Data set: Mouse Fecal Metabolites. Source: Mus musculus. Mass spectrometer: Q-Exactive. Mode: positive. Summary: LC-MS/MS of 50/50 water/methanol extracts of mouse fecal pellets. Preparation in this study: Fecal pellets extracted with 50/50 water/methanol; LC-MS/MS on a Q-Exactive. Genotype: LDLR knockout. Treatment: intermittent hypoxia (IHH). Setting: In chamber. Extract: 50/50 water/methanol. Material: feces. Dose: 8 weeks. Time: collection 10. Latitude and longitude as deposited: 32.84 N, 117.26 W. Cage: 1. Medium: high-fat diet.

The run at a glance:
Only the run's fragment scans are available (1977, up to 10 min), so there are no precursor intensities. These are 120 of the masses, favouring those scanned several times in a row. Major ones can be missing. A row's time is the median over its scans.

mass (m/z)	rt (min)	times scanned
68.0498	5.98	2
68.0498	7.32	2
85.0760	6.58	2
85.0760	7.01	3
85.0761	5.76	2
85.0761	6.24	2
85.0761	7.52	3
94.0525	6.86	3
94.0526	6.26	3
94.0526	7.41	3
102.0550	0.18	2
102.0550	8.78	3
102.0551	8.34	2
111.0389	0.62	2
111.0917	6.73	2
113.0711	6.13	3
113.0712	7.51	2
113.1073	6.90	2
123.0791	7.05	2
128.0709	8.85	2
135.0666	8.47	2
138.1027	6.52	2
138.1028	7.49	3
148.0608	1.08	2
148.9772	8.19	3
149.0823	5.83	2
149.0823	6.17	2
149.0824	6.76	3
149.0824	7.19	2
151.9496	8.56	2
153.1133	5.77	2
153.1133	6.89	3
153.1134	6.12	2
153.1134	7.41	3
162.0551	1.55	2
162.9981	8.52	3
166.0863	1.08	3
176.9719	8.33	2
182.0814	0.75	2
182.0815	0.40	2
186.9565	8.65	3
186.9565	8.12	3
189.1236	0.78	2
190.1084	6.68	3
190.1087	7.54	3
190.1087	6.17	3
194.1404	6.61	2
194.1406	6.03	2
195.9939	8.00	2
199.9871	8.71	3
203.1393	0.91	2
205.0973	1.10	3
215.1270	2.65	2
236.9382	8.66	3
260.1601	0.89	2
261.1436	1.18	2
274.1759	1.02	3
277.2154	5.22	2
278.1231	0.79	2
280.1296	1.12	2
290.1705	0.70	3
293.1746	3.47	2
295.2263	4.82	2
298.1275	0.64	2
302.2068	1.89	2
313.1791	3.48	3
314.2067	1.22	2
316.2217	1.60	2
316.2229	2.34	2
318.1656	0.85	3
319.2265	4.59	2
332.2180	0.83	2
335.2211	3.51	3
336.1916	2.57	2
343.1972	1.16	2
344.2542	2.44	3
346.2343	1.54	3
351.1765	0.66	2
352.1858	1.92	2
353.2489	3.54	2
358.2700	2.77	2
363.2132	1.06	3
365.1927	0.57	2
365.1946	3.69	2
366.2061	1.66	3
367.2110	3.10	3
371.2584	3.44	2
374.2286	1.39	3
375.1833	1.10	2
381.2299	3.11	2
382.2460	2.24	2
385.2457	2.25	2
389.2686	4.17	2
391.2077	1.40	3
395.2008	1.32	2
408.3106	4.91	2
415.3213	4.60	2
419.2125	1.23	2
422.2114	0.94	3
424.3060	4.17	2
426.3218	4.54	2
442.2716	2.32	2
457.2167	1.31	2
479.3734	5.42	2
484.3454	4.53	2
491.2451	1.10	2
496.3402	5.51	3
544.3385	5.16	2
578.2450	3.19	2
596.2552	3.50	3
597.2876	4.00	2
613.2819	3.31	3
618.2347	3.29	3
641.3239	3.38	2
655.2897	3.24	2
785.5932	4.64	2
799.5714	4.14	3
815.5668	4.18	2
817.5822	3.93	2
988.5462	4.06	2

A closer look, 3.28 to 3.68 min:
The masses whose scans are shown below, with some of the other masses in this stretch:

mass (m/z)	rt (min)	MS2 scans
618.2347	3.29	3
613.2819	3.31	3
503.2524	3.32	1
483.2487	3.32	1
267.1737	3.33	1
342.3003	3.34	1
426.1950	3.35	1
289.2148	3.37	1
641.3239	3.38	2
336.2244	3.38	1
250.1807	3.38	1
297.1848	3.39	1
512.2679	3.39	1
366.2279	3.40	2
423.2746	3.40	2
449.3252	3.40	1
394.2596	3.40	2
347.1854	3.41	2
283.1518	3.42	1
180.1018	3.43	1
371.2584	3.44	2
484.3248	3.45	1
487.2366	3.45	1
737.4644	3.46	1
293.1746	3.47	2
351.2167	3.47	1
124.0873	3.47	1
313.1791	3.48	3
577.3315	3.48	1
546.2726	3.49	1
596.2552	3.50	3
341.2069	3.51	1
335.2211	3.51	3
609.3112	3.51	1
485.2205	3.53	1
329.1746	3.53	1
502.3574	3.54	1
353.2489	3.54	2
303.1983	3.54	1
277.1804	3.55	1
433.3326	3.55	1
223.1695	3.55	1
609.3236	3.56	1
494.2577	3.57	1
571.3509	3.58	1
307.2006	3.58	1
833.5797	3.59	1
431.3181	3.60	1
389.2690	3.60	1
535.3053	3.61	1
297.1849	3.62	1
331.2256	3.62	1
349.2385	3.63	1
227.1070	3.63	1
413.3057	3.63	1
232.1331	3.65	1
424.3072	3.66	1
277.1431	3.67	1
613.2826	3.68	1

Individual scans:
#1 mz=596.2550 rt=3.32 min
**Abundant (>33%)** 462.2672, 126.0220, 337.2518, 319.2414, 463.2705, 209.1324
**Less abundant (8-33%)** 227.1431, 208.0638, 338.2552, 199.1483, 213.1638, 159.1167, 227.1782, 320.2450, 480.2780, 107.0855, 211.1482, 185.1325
Tentatively 3-Sulfocholyltaurine, CC(CCC(=O)NCCS(=O)(=O)O)C1CCC2C3C(O)CC4CC(OS(=O)(=O)O)CCC4(C)C3CC(O)C12C or a related isomer (C26H45NO10S2, [M+H]+). (p = 0.52).
Peak formulas, by exact mass:
m/z 107.0855 C8H11+
m/z 126.0220 C2H8NO3S+
m/z 159.1167 C12H15+
m/z 185.1325 C14H17+
m/z 199.1483 C15H19+
m/z 208.0638 C7H14NO4S+
m/z 209.1324 C16H17+
m/z 211.1482 C16H19+
m/z 213.1638 C16H21+
m/z 227.1431 C16H19O+
m/z 319.2414 C24H31+
m/z 337.2518 C24H33O+
m/z 480.2780 C22H42NO10+
Possible structures for C26H45NO10S2 [M+H]+ (probability):
3-Sulfocholyltaurine, CC(CCC(=O)NCCS(=O)(=O)O)C1CCC2C3C(O)CC4CC(OS(=O)(=O)O)CCC4(C)C3CC(O)C12C (0.40)
CC(CCC(=O)NCCS(=O)(=O)O)C1CCC2C3C(OS(=O)(=O)O)CC4CC(O)CCC4(C)C3CC(O)C12C (0.13)
CC(CCC(=O)NCCS(=O)(=O)O)C1CCC2C3C(OS(=O)(=O)O)C(O)C4CC(O)CCC4(C)C3CCC12C (0.06)
none of these (0.41)

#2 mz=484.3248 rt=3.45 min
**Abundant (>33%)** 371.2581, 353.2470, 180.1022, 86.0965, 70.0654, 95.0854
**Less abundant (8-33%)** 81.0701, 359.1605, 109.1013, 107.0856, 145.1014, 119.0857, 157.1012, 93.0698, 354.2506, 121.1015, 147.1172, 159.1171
Best ion formula, uncertain: C26H46NO7+. This ion alone may not settle the call. (p = 0.58).
Peak formulas, by exact mass:
m/z 70.0654 C4H8N+
m/z 81.0701 C6H9+
m/z 86.0965 C5H12N+
m/z 93.0698 C7H9+
m/z 95.0854 C7H11+
m/z 107.0856 C8H11+
m/z 109.1013 C8H13+
m/z 119.0857 C9H11+
m/z 121.1015 C9H13+
m/z 145.1014 C11H13+
m/z 147.1172 C11H15+
m/z 157.1012 C12H13+
m/z 159.1171 C12H15+
m/z 180.1022 C10H14NO2+
m/z 353.2470 C24H33O2+
m/z 371.2581 C24H35O3+

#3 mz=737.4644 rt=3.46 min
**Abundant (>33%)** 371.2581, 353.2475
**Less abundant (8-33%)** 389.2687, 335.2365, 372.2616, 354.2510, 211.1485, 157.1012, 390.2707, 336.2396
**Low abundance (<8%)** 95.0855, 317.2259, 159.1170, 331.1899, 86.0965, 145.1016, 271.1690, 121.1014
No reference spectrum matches. No confident formula. Small ions: 159.1170 C12H15+, 157.1012 C12H13+, 95.0855 C7H11+, 86.0965 C5H12N+.

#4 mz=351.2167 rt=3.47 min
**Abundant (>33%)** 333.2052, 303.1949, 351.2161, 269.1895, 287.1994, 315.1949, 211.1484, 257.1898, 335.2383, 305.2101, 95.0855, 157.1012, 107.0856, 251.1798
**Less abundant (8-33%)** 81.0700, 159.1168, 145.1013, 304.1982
Ion formula C20H31O5+; adduct and structure open. (p = 1.00).
Peak formulas, by exact mass:
m/z 81.0700 C6H9+
m/z 95.0855 C7H11+
m/z 107.0856 C8H11+
m/z 145.1013 C11H13+
m/z 157.1012 C12H13+
m/z 159.1168 C12H15+
m/z 251.1798 C19H23+
m/z 257.1898 C18H25O+ loss of C2H6O4
m/z 269.1895 C19H25O+
m/z 287.1994 C19H27O2+ loss of CH2O2 + H2O
m/z 303.1949 C19H27O3+ loss of CH4O2
m/z 305.2101 C19H29O3+ loss of CH2O2
m/z 315.1949 C20H27O3+ loss of 2 H2O
m/z 333.2052 C20H29O4+ loss of H2O
m/z 351.2161 C20H31O5+ precursor

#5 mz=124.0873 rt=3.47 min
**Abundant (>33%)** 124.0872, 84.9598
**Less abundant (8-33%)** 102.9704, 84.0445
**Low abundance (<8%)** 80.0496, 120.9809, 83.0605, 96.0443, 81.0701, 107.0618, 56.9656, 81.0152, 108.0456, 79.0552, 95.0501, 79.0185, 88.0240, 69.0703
Best ion formula, uncertain: C6H10N3+.

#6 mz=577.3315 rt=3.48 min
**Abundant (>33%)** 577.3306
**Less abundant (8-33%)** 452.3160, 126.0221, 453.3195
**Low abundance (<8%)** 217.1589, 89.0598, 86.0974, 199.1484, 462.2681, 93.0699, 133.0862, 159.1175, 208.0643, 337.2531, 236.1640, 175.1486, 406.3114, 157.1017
Best ion formula, uncertain: C31H49N2O6S+. (p = 0.76).
Peak formulas, by exact mass:
m/z 86.0974 C5H12N+
m/z 93.0699 C7H9+
m/z 126.0221 C2H8NO3S+
m/z 157.1017 C12H13+
m/z 159.1175 C12H15+
m/z 175.1486 C13H19+
m/z 199.1484 C15H19+
m/z 208.0643 C7H14NO4S+
m/z 217.1589 C15H21O+
m/z 236.1640 C14H22NO2+
m/z 406.3114 C28H40NO+
m/z 452.3160 C29H42NO3+
m/z 462.2681 C26H40NO4S+
m/z 577.3306 C31H49N2O6S+ precursor

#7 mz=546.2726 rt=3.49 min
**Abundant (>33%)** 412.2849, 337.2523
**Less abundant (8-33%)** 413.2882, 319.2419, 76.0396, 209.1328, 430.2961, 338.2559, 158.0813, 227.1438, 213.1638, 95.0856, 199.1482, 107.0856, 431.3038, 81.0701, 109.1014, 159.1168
Ion formula C26H44NO9S+; adduct and structure open. (p = 0.99).
Peak formulas, by exact mass:
m/z 76.0396 C2H6NO2+
m/z 81.0701 C6H9+
m/z 95.0856 C7H11+
m/z 107.0856 C8H11+
m/z 109.1014 C8H13+
m/z 158.0813 C7H12NO3+
m/z 159.1168 C12H15+
m/z 199.1482 C15H19+
m/z 209.1328 C16H17+
m/z 213.1638 C16H21+
m/z 227.1438 C16H19O+
m/z 319.2419 C24H31+
m/z 337.2523 C24H33O+

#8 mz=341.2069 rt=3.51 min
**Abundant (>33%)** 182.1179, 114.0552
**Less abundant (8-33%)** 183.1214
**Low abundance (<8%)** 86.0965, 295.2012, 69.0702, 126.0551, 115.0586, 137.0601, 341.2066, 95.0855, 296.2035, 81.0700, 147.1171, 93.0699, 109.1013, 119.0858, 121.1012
Ion C17H29N2O5+, likely [M+H]+ of C17H28N2O5; structure open. This scan alone may not settle the call. (p = 0.84).
Peak formulas, by exact mass:
m/z 69.0702 C5H9+
m/z 86.0965 C5H12N+
m/z 114.0552 C5H8NO2+
m/z 182.1179 C10H16NO2+
m/z 295.2012 C16H27N2O3+ loss of CH2O2
m/z 341.2066 C17H29N2O5+ precursor

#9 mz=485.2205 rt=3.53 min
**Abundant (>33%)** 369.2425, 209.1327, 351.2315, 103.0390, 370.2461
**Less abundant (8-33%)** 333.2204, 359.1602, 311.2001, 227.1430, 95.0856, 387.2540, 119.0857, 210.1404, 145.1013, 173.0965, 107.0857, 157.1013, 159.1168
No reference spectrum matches. No confident formula. Small ions: 159.1168 C12H15+, 157.1013 C12H13+, 145.1013 C11H13+, 119.0857 C9H11+, 107.0857 C8H11+, 103.0390 C4H7O3+, 95.0856 C7H11+.

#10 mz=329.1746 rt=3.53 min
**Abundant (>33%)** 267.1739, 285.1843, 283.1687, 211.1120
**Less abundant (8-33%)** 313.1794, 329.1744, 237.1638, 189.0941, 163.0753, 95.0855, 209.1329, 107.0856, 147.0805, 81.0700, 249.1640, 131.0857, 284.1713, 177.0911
Ion formula C20H25O4+; adduct and structure open. (p = 0.98).
Peak formulas, by exact mass:
m/z 81.0700 C6H9+
m/z 95.0855 C7H11+
m/z 107.0856 C8H11+
m/z 131.0857 C10H11+
m/z 147.0805 C10H11O+
m/z 163.0753 C10H11O2+
m/z 177.0911 C11H13O2+
m/z 209.1329 C16H17+
m/z 211.1120 C15H15O+
m/z 237.1638 C18H21+ loss of C2H4O4
m/z 249.1640 C19H21+ loss of CH4O4
m/z 267.1739 C19H23O+ loss of CH2O3
m/z 283.1687 C19H23O2+ loss of CH2O2
m/z 285.1843 C19H25O2+ loss of CO2
m/z 329.1744 C20H25O4+ precursor

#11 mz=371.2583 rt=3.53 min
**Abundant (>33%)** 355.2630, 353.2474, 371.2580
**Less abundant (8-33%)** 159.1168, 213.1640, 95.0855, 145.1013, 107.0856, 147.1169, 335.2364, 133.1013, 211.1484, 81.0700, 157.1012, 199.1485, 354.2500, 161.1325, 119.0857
Ion formula C24H35O3+; adduct and structure open. May be an in-source fragment. (p = 1.00).
Peak formulas, by exact mass:
m/z 81.0700 C6H9+
m/z 95.0855 C7H11+
m/z 107.0856 C8H11+
m/z 119.0857 C9H11+
m/z 133.1013 C10H13+
m/z 145.1013 C11H13+
m/z 147.1169 C11H15+
m/z 157.1012 C12H13+
m/z 159.1168 C12H15+
m/z 161.1325 C12H17+
m/z 199.1485 C15H19+
m/z 211.1484 C16H19+
m/z 213.1640 C16H21+
m/z 335.2364 C24H31O+ loss of 2 H2O
m/z 353.2474 C24H33O2+ loss of H2O
m/z 371.2580 C24H35O3+ precursor

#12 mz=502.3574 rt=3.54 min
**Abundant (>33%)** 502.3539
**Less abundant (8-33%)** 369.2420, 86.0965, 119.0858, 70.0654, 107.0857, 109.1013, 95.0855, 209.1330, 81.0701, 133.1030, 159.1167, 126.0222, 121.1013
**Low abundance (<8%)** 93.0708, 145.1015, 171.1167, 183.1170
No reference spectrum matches. No confident formula. Small ions: 171.1167 C13H15+, 159.1167 C12H15+, 145.1015 C11H13+, 121.1013 C9H13+, 119.0858 C9H11+, 109.1013 C8H13+, 107.0857 C8H11+, 95.0855 C7H11+, 93.0708 C7H9+, 86.0965 C5H12N+, 81.0701 C6H9+, 70.0654 C4H8N+. Often a marker: 86.0965 (leucine or isoleucine immonium), 70.0654 (proline immonium); isomers are possible.

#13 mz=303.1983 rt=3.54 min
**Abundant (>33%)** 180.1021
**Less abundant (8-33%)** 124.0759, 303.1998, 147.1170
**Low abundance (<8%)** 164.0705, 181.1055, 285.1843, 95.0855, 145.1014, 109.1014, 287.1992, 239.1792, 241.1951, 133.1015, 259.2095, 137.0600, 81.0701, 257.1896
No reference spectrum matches. No confident formula. Small ions: 109.1014 C8H13+, 95.0855 C7H11+, 81.0701 C6H9+.

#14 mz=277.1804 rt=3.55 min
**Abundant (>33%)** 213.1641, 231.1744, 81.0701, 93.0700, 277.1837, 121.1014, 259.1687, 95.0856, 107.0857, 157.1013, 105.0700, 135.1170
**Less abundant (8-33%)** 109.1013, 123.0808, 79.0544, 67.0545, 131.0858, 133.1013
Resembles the [M+H-H2O]+ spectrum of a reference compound (C=C1CCC2C(C)(C(=O)O)CCCC2(C)C1CCC(=CCO)CO, m/z 319.2268); the precursor differs by -C3H6. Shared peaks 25, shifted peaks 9. That gives C17H25O3+. The formula is firmer than the structure.
Peak formulas, by exact mass:
m/z 67.0545 C5H7+
m/z 79.0544 C6H7+
m/z 81.0701 C6H9+
m/z 93.0700 C7H9+
m/z 95.0856 C7H11+
m/z 105.0700 C8H9+
m/z 107.0857 C8H11+
m/z 109.1013 C8H13+
m/z 121.1014 C9H13+
m/z 123.0808 C8H11O+
m/z 131.0858 C10H11+
m/z 133.1013 C10H13+
m/z 135.1170 C10H15+
m/z 157.1013 C12H13+
m/z 213.1641 C16H21+ loss of CH2O2 + H2O
m/z 231.1744 C16H23O+ loss of CH2O2
m/z 259.1687 C17H23O2+ loss of H2O

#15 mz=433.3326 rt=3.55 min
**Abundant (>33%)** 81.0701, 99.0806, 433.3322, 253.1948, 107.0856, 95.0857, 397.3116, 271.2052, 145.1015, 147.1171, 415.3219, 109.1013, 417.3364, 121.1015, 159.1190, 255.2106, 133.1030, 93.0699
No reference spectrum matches. No confident formula. Neutral losses: H2O to 415.3219, 2 H2O to 397.3116. Small ions: 147.1171 C11H15+, 145.1015 C11H13+, 121.1015 C9H13+, 109.1013 C8H13+, 107.0856 C8H11+, 99.0806 C6H11O+, 95.0857 C7H11+, 93.0699 C7H9+, 81.0701 C6H9+.

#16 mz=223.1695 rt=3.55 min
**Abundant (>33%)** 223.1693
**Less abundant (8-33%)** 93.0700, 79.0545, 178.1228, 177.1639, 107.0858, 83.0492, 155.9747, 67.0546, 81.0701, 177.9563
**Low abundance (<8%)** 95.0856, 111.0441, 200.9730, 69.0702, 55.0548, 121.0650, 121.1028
Ion C14H23O2+, likely [M+H]+ of C14H22O2; structure open. (p = 0.72).
Peak formulas, by exact mass:
m/z 55.0548 C4H7+
m/z 67.0546 C5H7+
m/z 69.0702 C5H9+
m/z 79.0545 C6H7+
m/z 81.0701 C6H9+
m/z 83.0492 C5H7O+
m/z 93.0700 C7H9+
m/z 95.0856 C7H11+
m/z 107.0858 C8H11+
m/z 111.0441 C6H7O2+
m/z 121.0650 C8H9O+
m/z 177.1639 C13H21+ loss of CH2O2
m/z 223.1693 C14H23O2+ precursor

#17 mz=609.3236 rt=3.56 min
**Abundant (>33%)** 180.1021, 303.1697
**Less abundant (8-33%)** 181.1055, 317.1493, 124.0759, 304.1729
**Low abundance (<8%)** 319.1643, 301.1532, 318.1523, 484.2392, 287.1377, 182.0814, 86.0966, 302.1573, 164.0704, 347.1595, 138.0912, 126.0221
Best ion formula, uncertain: C33H45N4O7+. (p = 0.87).
Peak formulas, by exact mass:
m/z 124.0759 C7H10NO+
m/z 180.1021 C10H14NO2+
m/z 303.1697 C17H23N2O3+
m/z 317.1493 C17H21N2O4+

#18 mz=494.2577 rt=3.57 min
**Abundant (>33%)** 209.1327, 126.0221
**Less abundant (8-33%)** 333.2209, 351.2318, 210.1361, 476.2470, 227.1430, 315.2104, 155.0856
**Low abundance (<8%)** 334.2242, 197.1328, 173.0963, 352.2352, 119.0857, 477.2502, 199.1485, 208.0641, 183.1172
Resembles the [M+H]+ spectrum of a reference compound (CC(CCC(=O)NCCS(=O)(=O)O)C1CCC2C3C=CC4CC(=O)CCC4(C)C3CC(O)C12C, m/z 496.2727); the precursor differs by -H2. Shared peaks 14, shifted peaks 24. Likely C26H39NO6S, observed as [M+H]+. Reads as two fewer hydrogens (one more ring or double bond). The formula is firmer than the structure.
Peak formulas, by exact mass:
m/z 119.0857 C9H11+
m/z 126.0221 C2H8NO3S+
m/z 155.0856 C12H11+
m/z 173.0963 C12H13O+
m/z 183.1172 C14H15+
m/z 197.1328 C15H17+
m/z 199.1485 C15H19+
m/z 208.0641 C7H14NO4S+
m/z 209.1327 C16H17+
m/z 227.1430 C16H19O+
m/z 315.2104 C24H27+
m/z 333.2209 C24H29O+
m/z 351.2318 C24H31O2+
m/z 476.2470 C26H38NO5S+ loss of H2O

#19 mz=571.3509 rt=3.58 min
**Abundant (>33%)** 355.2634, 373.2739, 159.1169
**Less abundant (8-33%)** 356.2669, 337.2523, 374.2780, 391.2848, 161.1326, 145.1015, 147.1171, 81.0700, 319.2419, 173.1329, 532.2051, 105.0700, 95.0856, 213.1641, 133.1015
Ion C30H51O10+, likely [M+H]+ of C30H50O10; structure open.

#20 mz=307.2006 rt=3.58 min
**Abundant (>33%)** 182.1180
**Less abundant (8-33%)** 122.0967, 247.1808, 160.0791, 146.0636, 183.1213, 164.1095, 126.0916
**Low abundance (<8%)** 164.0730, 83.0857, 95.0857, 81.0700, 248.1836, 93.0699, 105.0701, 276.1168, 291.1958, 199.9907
Ion C17H27N2O3+, likely [M+H]+ of C17H26N2O3; structure open. (p = 0.74).
Peak formulas, by exact mass:
m/z 81.0700 C6H9+
m/z 83.0857 C6H11+
m/z 93.0699 C7H9+
m/z 95.0857 C7H11+
m/z 105.0701 C8H9+
m/z 122.0967 C8H12N+
m/z 126.0916 C7H12NO+
m/z 182.1180 C10H16NO2+
m/z 247.1808 C15H23N2O+ loss of C2H4O2

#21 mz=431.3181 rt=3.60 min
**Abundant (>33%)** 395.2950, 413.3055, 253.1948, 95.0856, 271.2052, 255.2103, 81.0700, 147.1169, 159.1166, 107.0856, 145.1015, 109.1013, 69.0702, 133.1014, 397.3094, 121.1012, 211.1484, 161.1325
Ion formula C27H43O4+; adduct and structure open. (p = 1.00).
Peak formulas, by exact mass:
m/z 69.0702 C5H9+
m/z 81.0700 C6H9+
m/z 95.0856 C7H11+
m/z 107.0856 C8H11+
m/z 109.1013 C8H13+
m/z 121.1012 C9H13+
m/z 133.1014 C10H13+
m/z 145.1015 C11H13+
m/z 147.1169 C11H15+
m/z 159.1166 C12H15+
m/z 161.1325 C12H17+
m/z 211.1484 C16H19+
m/z 253.1948 C19H25+
m/z 255.2103 C19H27+
m/z 271.2052 C19H27O+
m/z 395.2950 C27H39O2+ loss of 2 H2O
m/z 413.3055 C27H41O3+ loss of H2O

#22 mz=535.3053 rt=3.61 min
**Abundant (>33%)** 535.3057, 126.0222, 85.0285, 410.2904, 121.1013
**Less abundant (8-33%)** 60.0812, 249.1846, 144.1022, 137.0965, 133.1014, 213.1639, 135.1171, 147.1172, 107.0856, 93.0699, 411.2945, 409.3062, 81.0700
Ion C25H47N2O8S+, likely [M+H]+ of C25H46N2O8S; structure open. (p = 0.83).
Peak formulas, by exact mass:
m/z 60.0812 C3H10N+
m/z 81.0700 C6H9+
m/z 85.0285 C4H5O2+
m/z 93.0699 C7H9+
m/z 107.0856 C8H11+
m/z 121.1013 C9H13+
m/z 126.0222 C2H8NO3S+
m/z 133.1014 C10H13+
m/z 135.1171 C10H15+
m/z 137.0965 C9H13O+
m/z 144.1022 C7H14NO2+
m/z 147.1172 C11H15+
m/z 213.1639 C16H21+
m/z 249.1846 C16H25O2+
m/z 409.3062 C23H41N2O4+
m/z 410.2904 C23H40NO5+
m/z 535.3057 C25H47N2O8S+ precursor
Possible structures for C25H46N2O8S [M+H]+ (probability):
C[N+](C)(C)CC(CC(=O)[O-])OC(=O)CCCCCCCC=CCCCCCC(=O)NCCS(=O)(=O)O (in silico) (0.18)
none of these (0.82)

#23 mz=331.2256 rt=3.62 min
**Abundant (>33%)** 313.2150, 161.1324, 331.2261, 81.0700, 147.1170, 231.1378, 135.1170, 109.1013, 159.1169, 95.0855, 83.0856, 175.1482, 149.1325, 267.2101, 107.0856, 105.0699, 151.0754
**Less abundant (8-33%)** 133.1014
Ion formula C21H31O3+; adduct and structure open. (p = 0.99). Class: Steroids and steroid derivatives.
Peak formulas, by exact mass:
m/z 81.0700 C6H9+
m/z 83.0856 C6H11+
m/z 95.0855 C7H11+
m/z 105.0699 C8H9+
m/z 107.0856 C8H11+
m/z 109.1013 C8H13+
m/z 133.1014 C10H13+
m/z 135.1170 C10H15+
m/z 147.1170 C11H15+
m/z 149.1325 C11H17+
m/z 151.0754 C9H11O2+
m/z 159.1169 C12H15+
m/z 161.1324 C12H17+
m/z 175.1482 C13H19+
m/z 231.1378 C15H19O2+
m/z 267.2101 C20H27+ loss of CH2O2 + H2O
m/z 313.2150 C21H29O2+ loss of H2O
m/z 331.2261 C21H31O3+ precursor

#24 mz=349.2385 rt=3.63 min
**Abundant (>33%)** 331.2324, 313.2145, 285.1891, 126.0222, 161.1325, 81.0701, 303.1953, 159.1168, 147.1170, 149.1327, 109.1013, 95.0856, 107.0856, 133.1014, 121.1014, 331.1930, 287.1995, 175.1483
Ion C21H33O4+, likely [M+H]+ of C21H32O4; structure open. (p = 0.72).
Peak formulas, by exact mass:
m/z 81.0701 C6H9+
m/z 95.0856 C7H11+
m/z 107.0856 C8H11+
m/z 109.1013 C8H13+
m/z 121.1014 C9H13+
m/z 133.1014 C10H13+
m/z 147.1170 C11H15+
m/z 149.1327 C11H17+
m/z 159.1168 C12H15+
m/z 161.1325 C12H17+
m/z 175.1483 C13H19+
m/z 287.1995 C19H27O2+ loss of C2H6O2
m/z 303.1953 C19H27O3+ loss of C2H6O
Possible structures for C21H32O4 [M+H]+ (probability):
Alfadolone, CC12CC(=O)C3C(CCC4CC(O)CCC43C)C1CCC2C(=O)CO (0.39)
CC(=O)C1(O)CCC2C3CCC4CC(O)CCC4(C)C3C(=O)CC21C (0.10)
none of these (0.51)

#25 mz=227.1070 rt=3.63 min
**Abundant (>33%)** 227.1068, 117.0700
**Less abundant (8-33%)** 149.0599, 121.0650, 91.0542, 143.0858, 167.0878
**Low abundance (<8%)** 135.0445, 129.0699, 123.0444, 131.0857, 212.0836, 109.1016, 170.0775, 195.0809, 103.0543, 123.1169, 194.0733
Ion formula C15H15O2+; adduct and structure open. (p = 1.00).
Peak formulas, by exact mass:
m/z 91.0542 C7H7+
m/z 103.0543 C8H7+
m/z 117.0700 C9H9+
m/z 121.0650 C8H9O+
m/z 123.0444 C7H7O2+
m/z 129.0699 C10H9+ loss of C5H6O2
m/z 131.0857 C10H11+ loss of C5H4O2
m/z 135.0445 C8H7O2+ loss of C7H8
m/z 143.0858 C11H11+ loss of C4H4O2
m/z 149.0599 C9H9O2+ loss of C6H6
m/z 194.0733 C14H10O+•
m/z 195.0809 C14H11O+ loss of CH4O
m/z 212.0836 C14H12O2+•
m/z 227.1068 C15H15O2+ precursor

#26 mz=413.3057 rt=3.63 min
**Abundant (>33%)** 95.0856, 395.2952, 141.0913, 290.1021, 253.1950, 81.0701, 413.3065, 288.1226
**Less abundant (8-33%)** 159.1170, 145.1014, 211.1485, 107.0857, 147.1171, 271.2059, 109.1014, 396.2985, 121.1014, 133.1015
Ion formula C27H41O3+; adduct and structure open. (p = 1.00).
Peak formulas, by exact mass:
m/z 81.0701 C6H9+
m/z 95.0856 C7H11+
m/z 107.0857 C8H11+
m/z 109.1014 C8H13+
m/z 121.1014 C9H13+
m/z 133.1015 C10H13+
m/z 141.0913 C8H13O2+
m/z 145.1014 C11H13+
m/z 147.1171 C11H15+
m/z 159.1170 C12H15+
m/z 211.1485 C16H19+
m/z 253.1950 C19H25+
m/z 271.2059 C19H27O+
m/z 395.2952 C27H39O2+ loss of H2O
m/z 413.3065 C27H41O3+ precursor

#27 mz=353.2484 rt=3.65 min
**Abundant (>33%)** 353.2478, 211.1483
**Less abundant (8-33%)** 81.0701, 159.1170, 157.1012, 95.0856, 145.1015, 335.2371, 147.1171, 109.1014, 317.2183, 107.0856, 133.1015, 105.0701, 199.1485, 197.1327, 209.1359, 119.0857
Ion formula C24H33O2+; adduct and structure open. (p = 0.99). Class: Steroids and steroid derivatives. May be an in-source fragment.
Peak formulas, by exact mass:
m/z 81.0701 C6H9+
m/z 95.0856 C7H11+
m/z 105.0701 C8H9+
m/z 107.0856 C8H11+
m/z 109.1014 C8H13+
m/z 119.0857 C9H11+
m/z 133.1015 C10H13+
m/z 145.1015 C11H13+
m/z 147.1171 C11H15+
m/z 157.1012 C12H13+
m/z 159.1170 C12H15+
m/z 197.1327 C15H17+
m/z 199.1485 C15H19+
m/z 211.1483 C16H19+
m/z 335.2371 C24H31O+ loss of H2O
m/z 353.2478 C24H33O2+ precursor

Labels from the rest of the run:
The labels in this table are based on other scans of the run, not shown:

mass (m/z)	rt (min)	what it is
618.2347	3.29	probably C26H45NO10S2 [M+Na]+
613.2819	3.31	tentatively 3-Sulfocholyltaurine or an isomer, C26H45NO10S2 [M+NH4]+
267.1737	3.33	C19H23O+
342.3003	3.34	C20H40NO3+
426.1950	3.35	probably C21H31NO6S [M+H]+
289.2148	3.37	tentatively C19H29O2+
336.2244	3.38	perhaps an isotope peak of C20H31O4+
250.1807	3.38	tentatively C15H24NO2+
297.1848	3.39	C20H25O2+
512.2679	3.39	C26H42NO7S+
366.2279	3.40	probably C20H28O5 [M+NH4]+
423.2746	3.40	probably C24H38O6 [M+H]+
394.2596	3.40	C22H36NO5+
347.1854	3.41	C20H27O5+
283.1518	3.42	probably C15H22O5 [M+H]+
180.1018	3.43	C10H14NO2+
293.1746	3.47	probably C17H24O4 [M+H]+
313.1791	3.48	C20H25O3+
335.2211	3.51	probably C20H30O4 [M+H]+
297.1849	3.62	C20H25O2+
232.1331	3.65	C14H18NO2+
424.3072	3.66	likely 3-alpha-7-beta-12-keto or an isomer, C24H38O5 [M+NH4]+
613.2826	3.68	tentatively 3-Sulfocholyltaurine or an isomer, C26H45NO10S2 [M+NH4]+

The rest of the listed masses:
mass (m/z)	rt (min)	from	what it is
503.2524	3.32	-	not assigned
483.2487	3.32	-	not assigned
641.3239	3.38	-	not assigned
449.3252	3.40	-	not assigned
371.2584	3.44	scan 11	C24H35O3+
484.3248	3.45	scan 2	tentatively C26H46NO7+
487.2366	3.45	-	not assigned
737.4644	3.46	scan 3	not assigned
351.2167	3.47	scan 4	C20H31O5+
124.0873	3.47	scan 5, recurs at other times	tentatively C6H10N3+ (perhaps background, or a peak's tail)
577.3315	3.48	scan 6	tentatively C31H49N2O6S+
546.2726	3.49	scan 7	C26H44NO9S+
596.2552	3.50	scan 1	tentatively 3-Sulfocholyltaurine or an isomer, C26H45NO10S2 [M+H]+
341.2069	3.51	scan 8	probably C17H28N2O5 [M+H]+
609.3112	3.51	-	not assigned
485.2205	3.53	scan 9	not assigned
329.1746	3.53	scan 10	C20H25O4+
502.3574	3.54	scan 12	not assigned
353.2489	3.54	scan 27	C24H33O2+
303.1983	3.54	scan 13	not assigned
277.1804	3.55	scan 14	C17H25O3+
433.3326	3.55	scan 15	not assigned
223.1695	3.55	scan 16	probably C14H22O2 [M+H]+
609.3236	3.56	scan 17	tentatively C33H45N4O7+
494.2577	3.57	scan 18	probably C26H39NO6S [M+H]+
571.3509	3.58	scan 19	probably C30H50O10 [M+H]+
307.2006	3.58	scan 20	probably C17H26N2O3 [M+H]+
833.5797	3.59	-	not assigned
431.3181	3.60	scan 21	C27H43O4+
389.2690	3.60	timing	probably [M+H-H2O]+ of the molecule that gives 424.3072 (likely 3-alpha-7-beta-12-keto or an isomer)
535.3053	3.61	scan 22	probably C25H46N2O8S [M+H]+
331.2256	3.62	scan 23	C21H31O3+
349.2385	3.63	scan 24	probably C21H32O4 [M+H]+
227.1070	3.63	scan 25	C15H15O2+
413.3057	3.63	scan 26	C27H41O3+
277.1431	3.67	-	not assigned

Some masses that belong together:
- At 3.66 min, 2 masses probably come from one molecule, likely 3-alpha-7-beta-12-keto or an isomer (C24H38O5): 424.3072 [M+NH4]+ and 389.2690 [M+H-H2O]+.